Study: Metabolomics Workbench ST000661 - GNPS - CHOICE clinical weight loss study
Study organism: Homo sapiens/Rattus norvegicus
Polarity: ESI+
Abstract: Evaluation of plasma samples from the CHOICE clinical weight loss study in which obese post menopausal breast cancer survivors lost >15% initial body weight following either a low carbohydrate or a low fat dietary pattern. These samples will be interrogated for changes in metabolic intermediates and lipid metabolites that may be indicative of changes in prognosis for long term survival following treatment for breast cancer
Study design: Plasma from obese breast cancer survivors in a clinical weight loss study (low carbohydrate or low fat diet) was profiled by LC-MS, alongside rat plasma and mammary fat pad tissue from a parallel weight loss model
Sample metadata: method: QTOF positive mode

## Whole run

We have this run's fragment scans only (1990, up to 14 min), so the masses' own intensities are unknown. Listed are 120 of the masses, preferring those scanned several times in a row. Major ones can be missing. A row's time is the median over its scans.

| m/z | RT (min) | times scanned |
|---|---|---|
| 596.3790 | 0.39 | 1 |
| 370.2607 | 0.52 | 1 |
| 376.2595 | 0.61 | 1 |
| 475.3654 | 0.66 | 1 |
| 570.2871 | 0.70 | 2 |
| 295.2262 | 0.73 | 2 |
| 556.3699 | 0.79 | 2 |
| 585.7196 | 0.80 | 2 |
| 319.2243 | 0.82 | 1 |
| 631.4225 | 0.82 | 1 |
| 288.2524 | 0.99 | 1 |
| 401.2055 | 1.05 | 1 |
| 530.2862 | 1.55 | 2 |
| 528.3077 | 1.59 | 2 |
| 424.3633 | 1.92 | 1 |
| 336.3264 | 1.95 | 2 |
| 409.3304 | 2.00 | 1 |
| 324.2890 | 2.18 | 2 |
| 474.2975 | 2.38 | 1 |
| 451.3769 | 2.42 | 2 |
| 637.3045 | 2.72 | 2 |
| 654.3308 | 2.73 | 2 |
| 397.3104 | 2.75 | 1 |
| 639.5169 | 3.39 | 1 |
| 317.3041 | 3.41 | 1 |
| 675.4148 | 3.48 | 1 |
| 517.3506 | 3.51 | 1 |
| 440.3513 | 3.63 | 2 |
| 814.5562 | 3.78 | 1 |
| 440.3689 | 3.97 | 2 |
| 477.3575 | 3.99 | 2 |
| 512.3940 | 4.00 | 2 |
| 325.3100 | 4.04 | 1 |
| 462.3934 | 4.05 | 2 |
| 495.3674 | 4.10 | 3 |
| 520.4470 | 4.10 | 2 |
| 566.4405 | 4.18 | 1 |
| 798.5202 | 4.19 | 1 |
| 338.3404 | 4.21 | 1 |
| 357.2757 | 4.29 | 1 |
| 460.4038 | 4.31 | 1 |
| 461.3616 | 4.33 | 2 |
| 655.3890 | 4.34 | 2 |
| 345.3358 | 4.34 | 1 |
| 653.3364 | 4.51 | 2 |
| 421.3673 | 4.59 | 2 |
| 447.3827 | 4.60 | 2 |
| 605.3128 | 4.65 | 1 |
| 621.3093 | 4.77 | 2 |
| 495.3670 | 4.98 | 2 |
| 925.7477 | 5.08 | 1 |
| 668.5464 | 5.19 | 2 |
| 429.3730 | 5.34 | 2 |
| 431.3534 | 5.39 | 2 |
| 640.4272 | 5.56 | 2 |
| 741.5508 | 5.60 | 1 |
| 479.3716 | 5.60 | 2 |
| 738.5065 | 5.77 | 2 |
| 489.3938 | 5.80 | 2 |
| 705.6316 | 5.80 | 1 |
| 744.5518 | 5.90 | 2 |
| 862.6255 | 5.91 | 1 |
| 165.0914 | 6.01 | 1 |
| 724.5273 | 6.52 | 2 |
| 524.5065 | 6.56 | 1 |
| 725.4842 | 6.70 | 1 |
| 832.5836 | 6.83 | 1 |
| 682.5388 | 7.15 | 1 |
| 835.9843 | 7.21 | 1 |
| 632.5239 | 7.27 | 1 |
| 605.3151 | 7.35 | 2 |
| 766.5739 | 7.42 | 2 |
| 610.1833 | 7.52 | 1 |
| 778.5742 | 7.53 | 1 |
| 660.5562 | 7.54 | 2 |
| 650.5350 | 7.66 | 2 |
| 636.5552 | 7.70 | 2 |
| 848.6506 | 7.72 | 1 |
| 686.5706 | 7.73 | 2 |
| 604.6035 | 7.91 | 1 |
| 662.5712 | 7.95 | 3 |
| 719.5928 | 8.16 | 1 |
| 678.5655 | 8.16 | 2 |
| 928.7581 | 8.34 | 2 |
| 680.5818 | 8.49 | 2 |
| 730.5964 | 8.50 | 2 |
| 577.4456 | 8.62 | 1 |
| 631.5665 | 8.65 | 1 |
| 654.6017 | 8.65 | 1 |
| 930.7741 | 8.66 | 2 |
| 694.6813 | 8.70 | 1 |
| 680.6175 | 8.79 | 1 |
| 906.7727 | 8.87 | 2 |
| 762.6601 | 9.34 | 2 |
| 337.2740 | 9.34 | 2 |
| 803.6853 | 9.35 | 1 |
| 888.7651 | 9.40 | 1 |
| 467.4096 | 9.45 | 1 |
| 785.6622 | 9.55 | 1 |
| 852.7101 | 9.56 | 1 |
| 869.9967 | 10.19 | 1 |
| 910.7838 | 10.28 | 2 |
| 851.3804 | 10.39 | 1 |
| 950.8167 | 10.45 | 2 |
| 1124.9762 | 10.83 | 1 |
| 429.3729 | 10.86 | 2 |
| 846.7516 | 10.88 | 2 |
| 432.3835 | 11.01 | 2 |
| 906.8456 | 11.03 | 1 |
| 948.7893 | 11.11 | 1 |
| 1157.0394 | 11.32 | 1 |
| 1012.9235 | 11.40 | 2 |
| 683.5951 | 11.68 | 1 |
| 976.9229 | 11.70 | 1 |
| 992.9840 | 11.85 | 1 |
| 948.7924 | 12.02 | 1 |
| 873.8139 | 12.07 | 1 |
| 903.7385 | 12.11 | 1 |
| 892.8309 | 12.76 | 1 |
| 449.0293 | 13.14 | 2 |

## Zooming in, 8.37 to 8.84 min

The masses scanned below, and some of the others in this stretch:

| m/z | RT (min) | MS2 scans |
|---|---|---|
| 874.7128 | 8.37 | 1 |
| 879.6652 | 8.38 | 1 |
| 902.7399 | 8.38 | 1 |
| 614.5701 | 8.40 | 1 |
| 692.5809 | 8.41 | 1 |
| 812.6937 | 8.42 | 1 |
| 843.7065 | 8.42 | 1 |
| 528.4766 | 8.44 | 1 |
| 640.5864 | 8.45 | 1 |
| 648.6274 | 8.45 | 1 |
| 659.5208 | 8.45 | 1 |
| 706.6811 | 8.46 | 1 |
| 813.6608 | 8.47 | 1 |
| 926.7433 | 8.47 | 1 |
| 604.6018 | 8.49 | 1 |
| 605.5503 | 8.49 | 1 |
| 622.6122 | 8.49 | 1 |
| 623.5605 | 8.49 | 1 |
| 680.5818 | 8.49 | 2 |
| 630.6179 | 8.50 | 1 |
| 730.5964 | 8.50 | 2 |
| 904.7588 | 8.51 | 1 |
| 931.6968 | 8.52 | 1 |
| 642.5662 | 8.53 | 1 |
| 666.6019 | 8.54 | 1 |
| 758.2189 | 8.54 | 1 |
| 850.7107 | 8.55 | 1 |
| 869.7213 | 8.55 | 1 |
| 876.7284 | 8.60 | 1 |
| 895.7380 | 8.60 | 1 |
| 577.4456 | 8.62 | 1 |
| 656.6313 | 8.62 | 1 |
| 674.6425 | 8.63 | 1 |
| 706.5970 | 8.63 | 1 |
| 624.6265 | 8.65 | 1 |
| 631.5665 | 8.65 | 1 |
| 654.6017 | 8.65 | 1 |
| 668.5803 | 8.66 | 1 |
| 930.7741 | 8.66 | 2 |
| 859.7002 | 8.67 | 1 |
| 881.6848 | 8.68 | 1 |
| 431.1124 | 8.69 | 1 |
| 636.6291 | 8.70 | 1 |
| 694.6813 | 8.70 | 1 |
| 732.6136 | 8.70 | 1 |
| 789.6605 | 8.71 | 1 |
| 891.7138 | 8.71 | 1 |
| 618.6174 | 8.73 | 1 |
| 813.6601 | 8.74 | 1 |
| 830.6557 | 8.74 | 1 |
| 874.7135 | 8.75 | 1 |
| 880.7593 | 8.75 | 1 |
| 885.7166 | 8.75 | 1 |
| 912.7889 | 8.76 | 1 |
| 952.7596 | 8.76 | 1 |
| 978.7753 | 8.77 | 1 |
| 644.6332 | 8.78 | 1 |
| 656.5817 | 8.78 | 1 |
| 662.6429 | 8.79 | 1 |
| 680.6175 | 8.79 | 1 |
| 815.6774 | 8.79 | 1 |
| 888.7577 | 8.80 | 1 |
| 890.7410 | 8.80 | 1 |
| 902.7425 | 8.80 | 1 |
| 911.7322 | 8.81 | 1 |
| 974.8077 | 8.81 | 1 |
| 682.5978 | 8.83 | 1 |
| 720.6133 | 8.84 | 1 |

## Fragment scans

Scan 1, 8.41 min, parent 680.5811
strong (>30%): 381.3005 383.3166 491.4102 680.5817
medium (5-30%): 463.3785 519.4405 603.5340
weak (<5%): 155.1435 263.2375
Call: triacylglycerol; TG 38:2; C41H74O6; [M+NH4]+. Only the total of carbons and double bonds is known.
Fragment ions:
  680.5817 C41H78NO6+ precursor
  603.5340 C39H71O4+ (C2H7NO2 lost)
  519.4405 C33H59O4+
  491.4102 C31H55O4+
  463.3785 C29H51O4+
  383.3166 C23H43O4+
  381.3005 C23H41O4+
  155.1435 C10H19O+

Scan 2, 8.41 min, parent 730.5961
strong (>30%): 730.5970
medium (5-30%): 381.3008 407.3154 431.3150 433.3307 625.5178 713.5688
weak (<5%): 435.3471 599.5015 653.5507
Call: [M+NH4]+ of TG 42:5, C45H76O6 (rule-based lipid annotation).
Fragment ions:
  730.5970 C45H80NO6+ precursor
  713.5688 C45H77O6+ (NH3 lost)
  653.5507 C43H73O4+ (C2H7NO2 lost)
  625.5178 C41H69O4+
  599.5015 C39H67O4+
  435.3471 C27H47O4+
  433.3307 C27H45O4+
  431.3150 C27H43O4+
  407.3154 C25H43O4+
  381.3008 C23H41O4+

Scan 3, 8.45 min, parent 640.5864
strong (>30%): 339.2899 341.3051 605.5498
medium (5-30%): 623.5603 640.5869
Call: [M+NH4]+ of DG 18:0_18:1, C39H74O5 (rule-based lipid annotation).
Fragment ions:
  640.5869 C39H78NO5+ precursor
  623.5603 C39H75O5+ (NH3 lost)
  605.5498 C39H73O4+ (H2O + NH3 lost)
  341.3051 C21H41O3+
  339.2899 C21H39O3+

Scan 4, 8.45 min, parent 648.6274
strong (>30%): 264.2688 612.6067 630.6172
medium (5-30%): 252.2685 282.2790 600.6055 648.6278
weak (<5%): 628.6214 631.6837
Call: Lipid: Cer 18:1;O2/24:1 (C42H81NO3, [M+H]+). Double-bond positions are not determined.
Fragment ions:
  648.6278 C42H82NO3+ precursor
  630.6172 C42H80NO2+ (H2O lost)
  612.6067 C42H78NO+ (2 H2O lost)
  600.6055 C41H78NO+ (CH4O2 lost)
  282.2790 C18H36NO+
  264.2688 C18H34N+
  252.2685 C17H34N+

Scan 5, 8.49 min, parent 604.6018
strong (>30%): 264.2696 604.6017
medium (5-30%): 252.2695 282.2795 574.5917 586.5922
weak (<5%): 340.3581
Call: Composition C40H78NO2+; not identified further. Estimated probability 1.00.
Fragment ions:
  604.6017 C40H78NO2+ precursor
  586.5922 C40H76NO+ (H2O lost)
  574.5917 C39H76NO+ (CH2O lost)
  282.2795 C18H36NO+
  264.2696 C18H34N+
  252.2695 C17H34N+

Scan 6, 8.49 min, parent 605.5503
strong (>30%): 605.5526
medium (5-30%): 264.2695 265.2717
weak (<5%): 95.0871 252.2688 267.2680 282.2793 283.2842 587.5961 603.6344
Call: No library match. Formula: undetermined.

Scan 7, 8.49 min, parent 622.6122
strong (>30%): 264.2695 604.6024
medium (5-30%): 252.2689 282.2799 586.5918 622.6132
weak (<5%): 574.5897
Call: The fragments point to ceramide: Cer 18:1;O2/22:0, C40H79NO3, [M+H]+.
Fragment ions:
  622.6132 C40H80NO3+ precursor
  604.6024 C40H78NO2+ (H2O lost)
  586.5918 C40H76NO+ (2 H2O lost)
  282.2799 C18H36NO+
  264.2695 C18H34N+
  252.2689 C17H34N+

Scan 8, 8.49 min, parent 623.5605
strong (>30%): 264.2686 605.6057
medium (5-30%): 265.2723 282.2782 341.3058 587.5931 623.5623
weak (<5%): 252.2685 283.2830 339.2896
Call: Elutes with scan 3, and the two masses fit one molecule, C39H74O5, as [M+NH4]+ there and [M+H]+ here. The ion is then C39H75O5+.

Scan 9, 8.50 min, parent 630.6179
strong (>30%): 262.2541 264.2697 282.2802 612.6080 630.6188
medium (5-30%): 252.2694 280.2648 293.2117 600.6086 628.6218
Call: Comes out with scan 4, and the two masses fit one molecule, C42H81NO3, as [M+H]+ there and [M+H-H2O]+ here. That would make the ion C42H80NO2+.
Fragment ions:
  630.6188 C42H80NO2+ precursor
  612.6080 C42H78NO+ (H2O lost)
  600.6086 C41H78NO+ (CH2O lost)
  282.2802 C18H36NO+
  280.2648 C18H34NO+
  264.2697 C18H34N+
  262.2541 C18H32N+
  252.2694 C17H34N+

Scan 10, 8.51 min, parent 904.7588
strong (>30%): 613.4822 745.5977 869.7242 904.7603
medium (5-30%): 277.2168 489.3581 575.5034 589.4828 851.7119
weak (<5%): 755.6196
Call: C55H102NO8+; most likely C55H98O8 as [M+NH4]+. No structure assigned. Estimated probability 0.98. Class: Glycerolipids.
Fragment ions:
  904.7603 C55H102NO8+ precursor
  869.7242 C55H97O7+ (H2O + NH3 lost)
  851.7119 C55H95O6+ (2 H2O + NH3 lost)
  745.5977 C46H81O7+
  589.4828 C37H65O5+
  575.5034 C37H67O4+
  489.3581 C30H49O5+
  277.2168 C18H29O2+

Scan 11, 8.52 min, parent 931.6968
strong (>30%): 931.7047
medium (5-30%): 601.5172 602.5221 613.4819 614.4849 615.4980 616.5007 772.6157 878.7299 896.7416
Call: Appears at about the same time as scan 10, and the two masses fit one molecule, C55H98O8, as [M+NH4]+ there and [M+2Na-H]+ here. From this scan alone: Best ion formula, uncertain: C57H96NaO8+. Another ion of the same compound would help confirm this.

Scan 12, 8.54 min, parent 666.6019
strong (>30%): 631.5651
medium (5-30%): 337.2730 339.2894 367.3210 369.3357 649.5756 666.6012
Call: Lipid: DG 38:2 (C41H76O5, [M+NH4]+).
Fragment ions:
  666.6012 C41H80NO5+ precursor
  649.5756 C41H77O5+ (NH3 lost)
  631.5651 C41H75O4+ (H2O + NH3 lost)
  369.3357 C23H45O3+
  367.3210 C23H43O3+
  339.2894 C21H39O3+
  337.2730 C21H37O3+

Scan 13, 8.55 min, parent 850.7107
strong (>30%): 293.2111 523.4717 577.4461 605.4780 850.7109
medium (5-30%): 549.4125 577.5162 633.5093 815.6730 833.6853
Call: Best ion formula, uncertain: C51H96NO8+.
Fragment ions:
  850.7109 C51H96NO8+ precursor
  833.6853 C51H93O8+ (NH3 lost)
  815.6730 C51H91O7+ (H2O + NH3 lost)
  633.5093 C39H69O6+
  605.4780 C37H65O6+
  577.4461 C35H61O6+
  523.4717 C33H63O4+
  293.2111 C18H29O3+

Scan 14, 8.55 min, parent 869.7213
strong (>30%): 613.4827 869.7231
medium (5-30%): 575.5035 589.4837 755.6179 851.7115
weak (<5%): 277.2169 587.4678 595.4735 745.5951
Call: Elutes with scan 10, and together they fit one molecule, C55H98O8, as [M+NH4]+ there and [M+H-H2O]+ here. So this ion is probably C55H97O7+.
Fragment ions:
  869.7231 C55H97O7+ precursor
  851.7115 C55H95O6+ (H2O lost)
  755.6179 C48H83O6+
  745.5951 C46H81O7+
  613.4827 C39H65O5+
  595.4735 C39H63O4+
  589.4837 C37H65O5+
  587.4678 C37H63O5+
  575.5035 C37H67O4+
  277.2169 C18H29O2+

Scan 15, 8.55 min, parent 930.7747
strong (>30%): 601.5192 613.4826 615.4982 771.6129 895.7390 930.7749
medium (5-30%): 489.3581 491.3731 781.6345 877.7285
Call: C57H104NO8+; most likely C57H100O8 as [M+NH4]+. No structure assigned. Estimated probability 0.94.
Fragment ions:
  930.7749 C57H104NO8+ precursor
  895.7390 C57H99O7+ (H2O + NH3 lost)
  877.7285 C57H97O6+ (2 H2O + NH3 lost)
  771.6129 C48H83O7+
  615.4982 C39H67O5+
  613.4826 C39H65O5+
  601.5192 C39H69O4+
  491.3731 C30H51O5+
  489.3581 C30H49O5+

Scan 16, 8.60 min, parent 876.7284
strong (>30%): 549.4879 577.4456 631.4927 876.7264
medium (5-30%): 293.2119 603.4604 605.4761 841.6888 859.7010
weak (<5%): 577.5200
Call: Best ion formula, uncertain: C53H98NO8+.
Fragment ions:
  876.7264 C53H98NO8+ precursor
  859.7010 C53H95O8+ (NH3 lost)
  841.6888 C53H93O7+ (H2O + NH3 lost)
  631.4927 C39H67O6+
  605.4761 C37H65O6+
  603.4604 C37H63O6+
  577.5200 C37H69O4+
  577.4456 C35H61O6+
  549.4879 C35H65O4+
  293.2119 C18H29O3+

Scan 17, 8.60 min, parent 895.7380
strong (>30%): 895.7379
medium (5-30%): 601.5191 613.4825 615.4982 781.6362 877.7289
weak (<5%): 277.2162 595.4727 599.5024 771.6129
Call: Comes out with scan 15, and the two masses fit one molecule, C57H100O8, as [M+NH4]+ there and [M+H-H2O]+ here. The ion is then C57H99O7+.
Fragment ions:
  895.7379 C57H99O7+ precursor
  877.7289 C57H97O6+ (H2O lost)
  781.6362 C50H85O6+
  771.6129 C48H83O7+
  615.4982 C39H67O5+
  613.4825 C39H65O5+
  601.5191 C39H69O4+
  595.4727 C39H63O4+
  277.2162 C18H29O2+

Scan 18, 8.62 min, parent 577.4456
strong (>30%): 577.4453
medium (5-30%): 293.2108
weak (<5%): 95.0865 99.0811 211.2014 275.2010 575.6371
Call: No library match. Candidate ion formulas, none certain: C35H61O6+, score 0.66. If right, neutral C35H60O6, [M+H]+. Assuming C35H61O6+: assigned ions: 293.2108 C18H29O3+, 275.2010 C18H27O2+, 95.0865 C7H11+.

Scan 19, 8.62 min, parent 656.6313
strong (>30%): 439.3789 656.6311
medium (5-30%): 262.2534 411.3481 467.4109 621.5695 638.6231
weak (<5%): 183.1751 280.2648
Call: Best ion formula, uncertain: C44H82NO2+. This scan alone may not settle the call.

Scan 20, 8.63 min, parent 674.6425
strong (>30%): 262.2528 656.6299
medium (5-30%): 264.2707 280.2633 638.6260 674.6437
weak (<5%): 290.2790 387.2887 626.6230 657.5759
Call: Probably Cer 42:0;O2, C42H85NO3, as [M+Na]+. Another ion of the same compound would help confirm this. Estimated probability 0.79.
Fragment ions:
  674.6437 C42H85NNaO3+ precursor
  656.6299 C42H83NNaO2+ (H2O lost)
  280.2633 C18H34NO+
  262.2528 C18H32N+

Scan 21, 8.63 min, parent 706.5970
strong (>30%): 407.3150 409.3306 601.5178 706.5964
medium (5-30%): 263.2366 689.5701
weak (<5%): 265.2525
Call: C43H80NO6+; most likely C43H76O6 as [M+NH4]+. No structure assigned. Estimated probability 0.99.
Fragment ions:
  706.5964 C43H80NO6+ precursor
  689.5701 C43H77O6+ (NH3 lost)
  601.5178 C39H69O4+
  409.3306 C25H45O4+
  407.3150 C25H43O4+
  265.2525 C18H33O+
  263.2366 C18H31O+

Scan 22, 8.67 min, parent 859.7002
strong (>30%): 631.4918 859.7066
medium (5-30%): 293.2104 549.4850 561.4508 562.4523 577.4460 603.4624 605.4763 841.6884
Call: Best ion formula, uncertain: C53H95O8+. Another ion of the same compound would help confirm this. Estimated probability 0.76.
Fragment ions:
  859.7066 C53H95O8+ precursor
  841.6884 C53H93O7+ (H2O lost)
  631.4918 C39H67O6+
  605.4763 C37H65O6+
  603.4624 C37H63O6+
  577.4460 C35H61O6+
  561.4508 C35H61O5+
  293.2104 C18H29O3+

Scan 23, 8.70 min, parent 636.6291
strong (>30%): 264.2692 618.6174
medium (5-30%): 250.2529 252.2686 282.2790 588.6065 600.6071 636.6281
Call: Cer 18:1;O2/23:0, C41H81NO3, [M+H]+; ceramide by its class-specific fragments.
Fragment ions:
  636.6281 C41H82NO3+ precursor
  618.6174 C41H80NO2+ (H2O lost)
  600.6071 C41H78NO+ (2 H2O lost)
  588.6065 C40H78NO+ (CH4O2 lost)
  282.2790 C18H36NO+
  264.2692 C18H34N+
  252.2686 C17H34N+
  250.2529 C17H32N+

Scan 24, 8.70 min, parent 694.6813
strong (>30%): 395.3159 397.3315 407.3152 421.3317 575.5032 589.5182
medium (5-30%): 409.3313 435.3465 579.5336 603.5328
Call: Reads as inorganic or metal-containing ion. This scan alone may not settle the call. Estimated probability 0.78.

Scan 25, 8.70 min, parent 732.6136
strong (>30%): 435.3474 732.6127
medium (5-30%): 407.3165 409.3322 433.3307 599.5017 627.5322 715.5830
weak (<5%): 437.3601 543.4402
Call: Level 3: TG 42:4 | C45H78O6 | [M+NH4]+.
Fragment ions:
  732.6127 C45H82NO6+ precursor
  627.5322 C41H71O4+
  599.5017 C39H67O4+
  543.4402 C35H59O4+
  435.3474 C27H47O4+
  433.3307 C27H45O4+
  409.3322 C25H45O4+
  407.3165 C25H43O4+

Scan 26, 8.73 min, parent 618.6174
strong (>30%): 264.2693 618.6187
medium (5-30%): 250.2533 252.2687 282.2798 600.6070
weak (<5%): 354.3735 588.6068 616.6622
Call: Comes out with scan 23, and the two masses fit one molecule, C41H81NO3, as [M+H]+ there and [M+H-H2O]+ here. That would make the ion C41H80NO2+.
Fragment ions:
  618.6187 C41H80NO2+ precursor
  600.6070 C41H78NO+ (H2O lost)
  588.6068 C40H78NO+ (CH2O lost)
  282.2798 C18H36NO+
  264.2693 C18H34N+
  252.2687 C17H34N+
  250.2533 C17H32N+

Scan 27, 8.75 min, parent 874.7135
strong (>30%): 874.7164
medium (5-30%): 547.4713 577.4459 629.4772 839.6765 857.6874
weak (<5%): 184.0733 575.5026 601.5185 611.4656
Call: Best ion formula, uncertain: C53H96NO8+.
Fragment ions:
  874.7164 C53H96NO8+ precursor
  857.6874 C53H93O8+ (NH3 lost)
  839.6765 C53H91O7+ (H2O + NH3 lost)
  629.4772 C39H65O6+
  601.5185 C39H69O4+
  577.4459 C35H61O6+
  575.5026 C37H67O4+
  547.4713 C35H63O4+

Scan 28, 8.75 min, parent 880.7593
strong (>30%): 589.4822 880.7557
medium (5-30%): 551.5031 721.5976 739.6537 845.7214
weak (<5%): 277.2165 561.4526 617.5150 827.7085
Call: Composition C53H102NO8+; not identified further. Estimated probability 0.97.
Fragment ions:
  880.7557 C53H102NO8+ precursor
  845.7214 C53H97O7+ (H2O + NH3 lost)
  721.5976 C44H81O7+
  551.5031 C35H67O4+
  277.2165 C18H29O2+

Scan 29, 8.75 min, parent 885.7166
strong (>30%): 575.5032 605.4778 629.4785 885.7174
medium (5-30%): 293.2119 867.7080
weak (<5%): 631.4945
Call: Best ion formula, uncertain: C53H98NaO8+.
Fragment ions:
  885.7174 C53H98NaO8+ precursor
  867.7080 C53H96NaO7+ (H2O lost)
  629.4785 C37H66NaO6+
  293.2119 C18H29O3+

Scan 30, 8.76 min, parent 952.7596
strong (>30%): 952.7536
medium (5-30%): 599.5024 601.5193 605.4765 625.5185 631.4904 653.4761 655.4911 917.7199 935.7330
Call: Best ion formula, uncertain: C57H103NNaO8+. Another ion of the same compound would help confirm this. Estimated probability 0.90.
Fragment ions:
  952.7536 C57H103NNaO8+ precursor
  935.7330 C57H100NaO8+ (NH3 lost)
  653.4761 C39H66NaO6+
  631.4904 C37H68NaO6+

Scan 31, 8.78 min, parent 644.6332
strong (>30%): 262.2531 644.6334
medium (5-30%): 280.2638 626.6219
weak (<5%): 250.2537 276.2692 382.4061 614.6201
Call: Composition C43H82NO2+; not identified further. Estimated probability 0.97.
Fragment ions:
  644.6334 C43H82NO2+ precursor
  626.6219 C43H80NO+ (H2O lost)
  280.2638 C18H34NO+
  276.2692 C19H34N+
  262.2531 C18H32N+
  250.2537 C17H32N+

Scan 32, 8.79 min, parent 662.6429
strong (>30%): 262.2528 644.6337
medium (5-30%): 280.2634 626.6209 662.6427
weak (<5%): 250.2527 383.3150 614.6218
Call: C43H84NO3+; most likely C43H83NO3 as [M+H]+. No structure assigned. Estimated probability 0.98.
Fragment ions:
  662.6427 C43H84NO3+ precursor
  644.6337 C43H82NO2+ (H2O lost)
  626.6209 C43H80NO+ (2 H2O lost)
  280.2634 C18H34NO+
  262.2528 C18H32N+
  250.2527 C17H32N+

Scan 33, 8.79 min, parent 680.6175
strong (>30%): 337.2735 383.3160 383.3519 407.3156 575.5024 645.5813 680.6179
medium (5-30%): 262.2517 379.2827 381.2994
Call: diacylglycerol; DG 18:2_21:0; C42H78O5; [M+NH4]+.
Fragment ions:
  680.6179 C42H82NO5+ precursor
  645.5813 C42H77O4+ (H2O + NH3 lost)
  383.3519 C24H47O3+
  383.3160 C23H43O4+
  381.2994 C23H41O4+
  337.2735 C21H37O3+

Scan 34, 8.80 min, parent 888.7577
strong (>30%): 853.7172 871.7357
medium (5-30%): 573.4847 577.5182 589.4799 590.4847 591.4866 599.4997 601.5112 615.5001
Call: Composition C55H102NO7+; not identified further.

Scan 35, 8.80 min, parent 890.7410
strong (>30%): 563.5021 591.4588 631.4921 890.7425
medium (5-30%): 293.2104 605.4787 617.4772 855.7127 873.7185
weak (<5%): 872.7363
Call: Best ion formula, uncertain: C54H100NO8+.
Fragment ions:
  890.7425 C54H100NO8+ precursor
  873.7185 C54H97O8+ (NH3 lost)
  872.7363 C54H98NO7+ (H2O lost)
  855.7127 C54H95O7+ (H2O + NH3 lost)
  631.4921 C39H67O6+
  617.4772 C38H65O6+
  605.4787 C37H65O6+
  563.5021 C36H67O4+
  293.2104 C18H29O3+

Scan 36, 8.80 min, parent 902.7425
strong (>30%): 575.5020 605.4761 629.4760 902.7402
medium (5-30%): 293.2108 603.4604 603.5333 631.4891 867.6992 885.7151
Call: Best ion formula, uncertain: C55H100NO8+.
Fragment ions:
  902.7402 C55H100NO8+ precursor
  885.7151 C55H97O8+ (NH3 lost)
  629.4760 C39H65O6+
  605.4761 C37H65O6+
  603.5333 C39H71O4+
  603.4604 C37H63O6+
  575.5020 C37H67O4+
  293.2108 C18H29O3+

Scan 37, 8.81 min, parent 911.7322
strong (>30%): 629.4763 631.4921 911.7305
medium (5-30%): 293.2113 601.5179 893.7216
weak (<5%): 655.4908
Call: Best ion formula, uncertain: C57H99O8+.
Fragment ions:
  911.7305 C57H99O8+ precursor
  893.7216 C57H97O7+ (H2O lost)
  631.4921 C39H67O6+
  629.4763 C39H65O6+
  601.5179 C39H69O4+
  293.2113 C18H29O3+

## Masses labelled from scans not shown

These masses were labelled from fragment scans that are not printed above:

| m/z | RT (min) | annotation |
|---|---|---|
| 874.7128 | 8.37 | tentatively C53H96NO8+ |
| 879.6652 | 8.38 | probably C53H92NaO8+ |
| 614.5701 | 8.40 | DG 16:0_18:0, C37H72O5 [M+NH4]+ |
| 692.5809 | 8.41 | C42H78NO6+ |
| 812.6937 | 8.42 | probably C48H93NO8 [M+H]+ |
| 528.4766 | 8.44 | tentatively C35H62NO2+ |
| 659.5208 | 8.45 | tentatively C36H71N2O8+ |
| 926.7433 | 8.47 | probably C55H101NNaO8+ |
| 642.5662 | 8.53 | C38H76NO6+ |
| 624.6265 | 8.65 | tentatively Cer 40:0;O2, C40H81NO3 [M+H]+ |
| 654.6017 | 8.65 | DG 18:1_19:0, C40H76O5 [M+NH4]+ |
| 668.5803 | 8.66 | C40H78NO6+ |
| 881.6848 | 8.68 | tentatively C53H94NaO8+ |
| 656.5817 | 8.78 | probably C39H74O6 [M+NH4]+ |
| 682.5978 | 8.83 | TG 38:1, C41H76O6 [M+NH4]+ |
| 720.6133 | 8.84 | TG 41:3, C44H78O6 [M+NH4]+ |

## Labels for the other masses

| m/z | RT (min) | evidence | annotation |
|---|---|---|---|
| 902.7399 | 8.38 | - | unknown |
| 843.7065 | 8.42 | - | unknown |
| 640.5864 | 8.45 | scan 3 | DG 18:0_18:1, C39H74O5 [M+NH4]+ |
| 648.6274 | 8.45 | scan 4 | Cer 18:1;O2/24:1, C42H81NO3 [M+H]+ |
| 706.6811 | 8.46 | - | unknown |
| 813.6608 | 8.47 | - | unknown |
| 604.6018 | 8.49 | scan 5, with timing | probably [M+H-H2O]+ of the molecule that gives 622.6122 (Cer 18:1;O2/22:0) |
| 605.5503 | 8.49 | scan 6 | unknown |
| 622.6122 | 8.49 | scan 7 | Cer 18:1;O2/22:0, C40H79NO3 [M+H]+ |
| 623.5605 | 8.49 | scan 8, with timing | probably [M+H]+ of the molecule that gives 640.5864 (DG 18:0_18:1) |
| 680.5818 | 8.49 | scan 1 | TG 38:2, C41H74O6 [M+NH4]+ |
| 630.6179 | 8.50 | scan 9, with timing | probably [M+H-H2O]+ of the molecule that gives 648.6274 (Cer 18:1;O2/24:1) |
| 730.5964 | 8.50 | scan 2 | TG 42:5, C45H76O6 [M+NH4]+ |
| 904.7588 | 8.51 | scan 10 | probably C55H98O8 [M+NH4]+ |
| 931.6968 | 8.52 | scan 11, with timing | tentatively C57H96NaO8+, though it may just be [M+2Na-H]+ of the molecule that gives 904.7588 (C55H98O8) |
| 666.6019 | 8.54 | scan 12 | DG 38:2, C41H76O5 [M+NH4]+ |
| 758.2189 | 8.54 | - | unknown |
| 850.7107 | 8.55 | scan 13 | tentatively C51H96NO8+ |
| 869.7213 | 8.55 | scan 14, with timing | probably [M+H-H2O]+ of the molecule that gives 904.7588 (C55H98O8) |
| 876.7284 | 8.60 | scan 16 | tentatively C53H98NO8+ |
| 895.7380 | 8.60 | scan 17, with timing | probably [M+H-H2O]+ of the molecule that gives 930.7741 (C57H100O8) |
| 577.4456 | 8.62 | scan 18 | unknown |
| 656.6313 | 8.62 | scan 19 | tentatively C44H82NO2+ |
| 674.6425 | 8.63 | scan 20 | likely Cer 42:0;O2, C42H85NO3 [M+Na]+ |
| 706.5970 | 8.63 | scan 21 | probably C43H76O6 [M+NH4]+ |
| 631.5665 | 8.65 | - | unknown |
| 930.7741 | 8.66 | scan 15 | probably C57H100O8 [M+NH4]+ |
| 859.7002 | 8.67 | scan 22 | tentatively C53H95O8+ |
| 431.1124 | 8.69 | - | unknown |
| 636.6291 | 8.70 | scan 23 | Cer 18:1;O2/23:0, C41H81NO3 [M+H]+ |
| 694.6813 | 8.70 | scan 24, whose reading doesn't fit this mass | unknown |
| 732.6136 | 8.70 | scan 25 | TG 42:4, C45H78O6 [M+NH4]+ |
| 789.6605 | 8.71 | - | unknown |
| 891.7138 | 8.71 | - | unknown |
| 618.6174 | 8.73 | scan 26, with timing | probably [M+H-H2O]+ of the molecule that gives 636.6291 (Cer 18:1;O2/23:0) |
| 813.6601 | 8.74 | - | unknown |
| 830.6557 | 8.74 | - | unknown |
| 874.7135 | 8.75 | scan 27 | tentatively C53H96NO8+ |
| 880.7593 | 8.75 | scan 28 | C53H102NO8+ |
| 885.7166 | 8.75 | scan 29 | tentatively C53H98NaO8+ |
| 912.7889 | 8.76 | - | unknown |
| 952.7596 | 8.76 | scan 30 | tentatively C57H103NNaO8+ |
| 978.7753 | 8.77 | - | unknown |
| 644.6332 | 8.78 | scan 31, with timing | probably [M+H-H2O]+ of the molecule that gives 662.6429 (C43H83NO3) |
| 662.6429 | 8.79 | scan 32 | probably C43H83NO3 [M+H]+ |
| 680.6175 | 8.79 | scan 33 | DG 18:2_21:0, C42H78O5 [M+NH4]+ |
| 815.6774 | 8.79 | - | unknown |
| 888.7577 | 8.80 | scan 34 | probably C55H102NO7+ |
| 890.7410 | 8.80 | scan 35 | tentatively C54H100NO8+ |
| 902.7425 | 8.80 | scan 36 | tentatively C55H100NO8+ |
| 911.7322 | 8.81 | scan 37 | tentatively C57H99O8+ |
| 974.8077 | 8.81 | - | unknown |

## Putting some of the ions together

- At 8.45 min, 2 masses probably come from one molecule, DG 18:0_18:1 (C39H74O5): 640.5864 [M+NH4]+ and 623.5605 [M+H]+.
- At 8.45 min, 2 masses probably come from one molecule, Cer 18:1;O2/24:1 (C42H81NO3): 648.6274 [M+H]+ and 630.6179 [M+H-H2O]+.
- At 8.49 min, 2 masses probably come from one molecule, Cer 18:1;O2/22:0 (C40H79NO3): 622.6122 [M+H]+ and 604.6018 [M+H-H2O]+.
- At 8.51 min, 2 masses probably come from one molecule, C55H98O8: 904.7588 [M+NH4]+ and 869.7213 [M+H-H2O]+.
- At 8.66 min, 2 masses probably come from one molecule, C57H100O8: 930.7741 [M+NH4]+ and 895.7380 [M+H-H2O]+.
- At 8.70 min, 2 masses probably come from one molecule, Cer 18:1;O2/23:0 (C41H81NO3): 636.6291 [M+H]+ and 618.6174 [M+H-H2O]+.
- At 8.79 min, 2 masses probably come from one molecule, C43H83NO3: 662.6429 [M+H]+ and 644.6332 [M+H-H2O]+.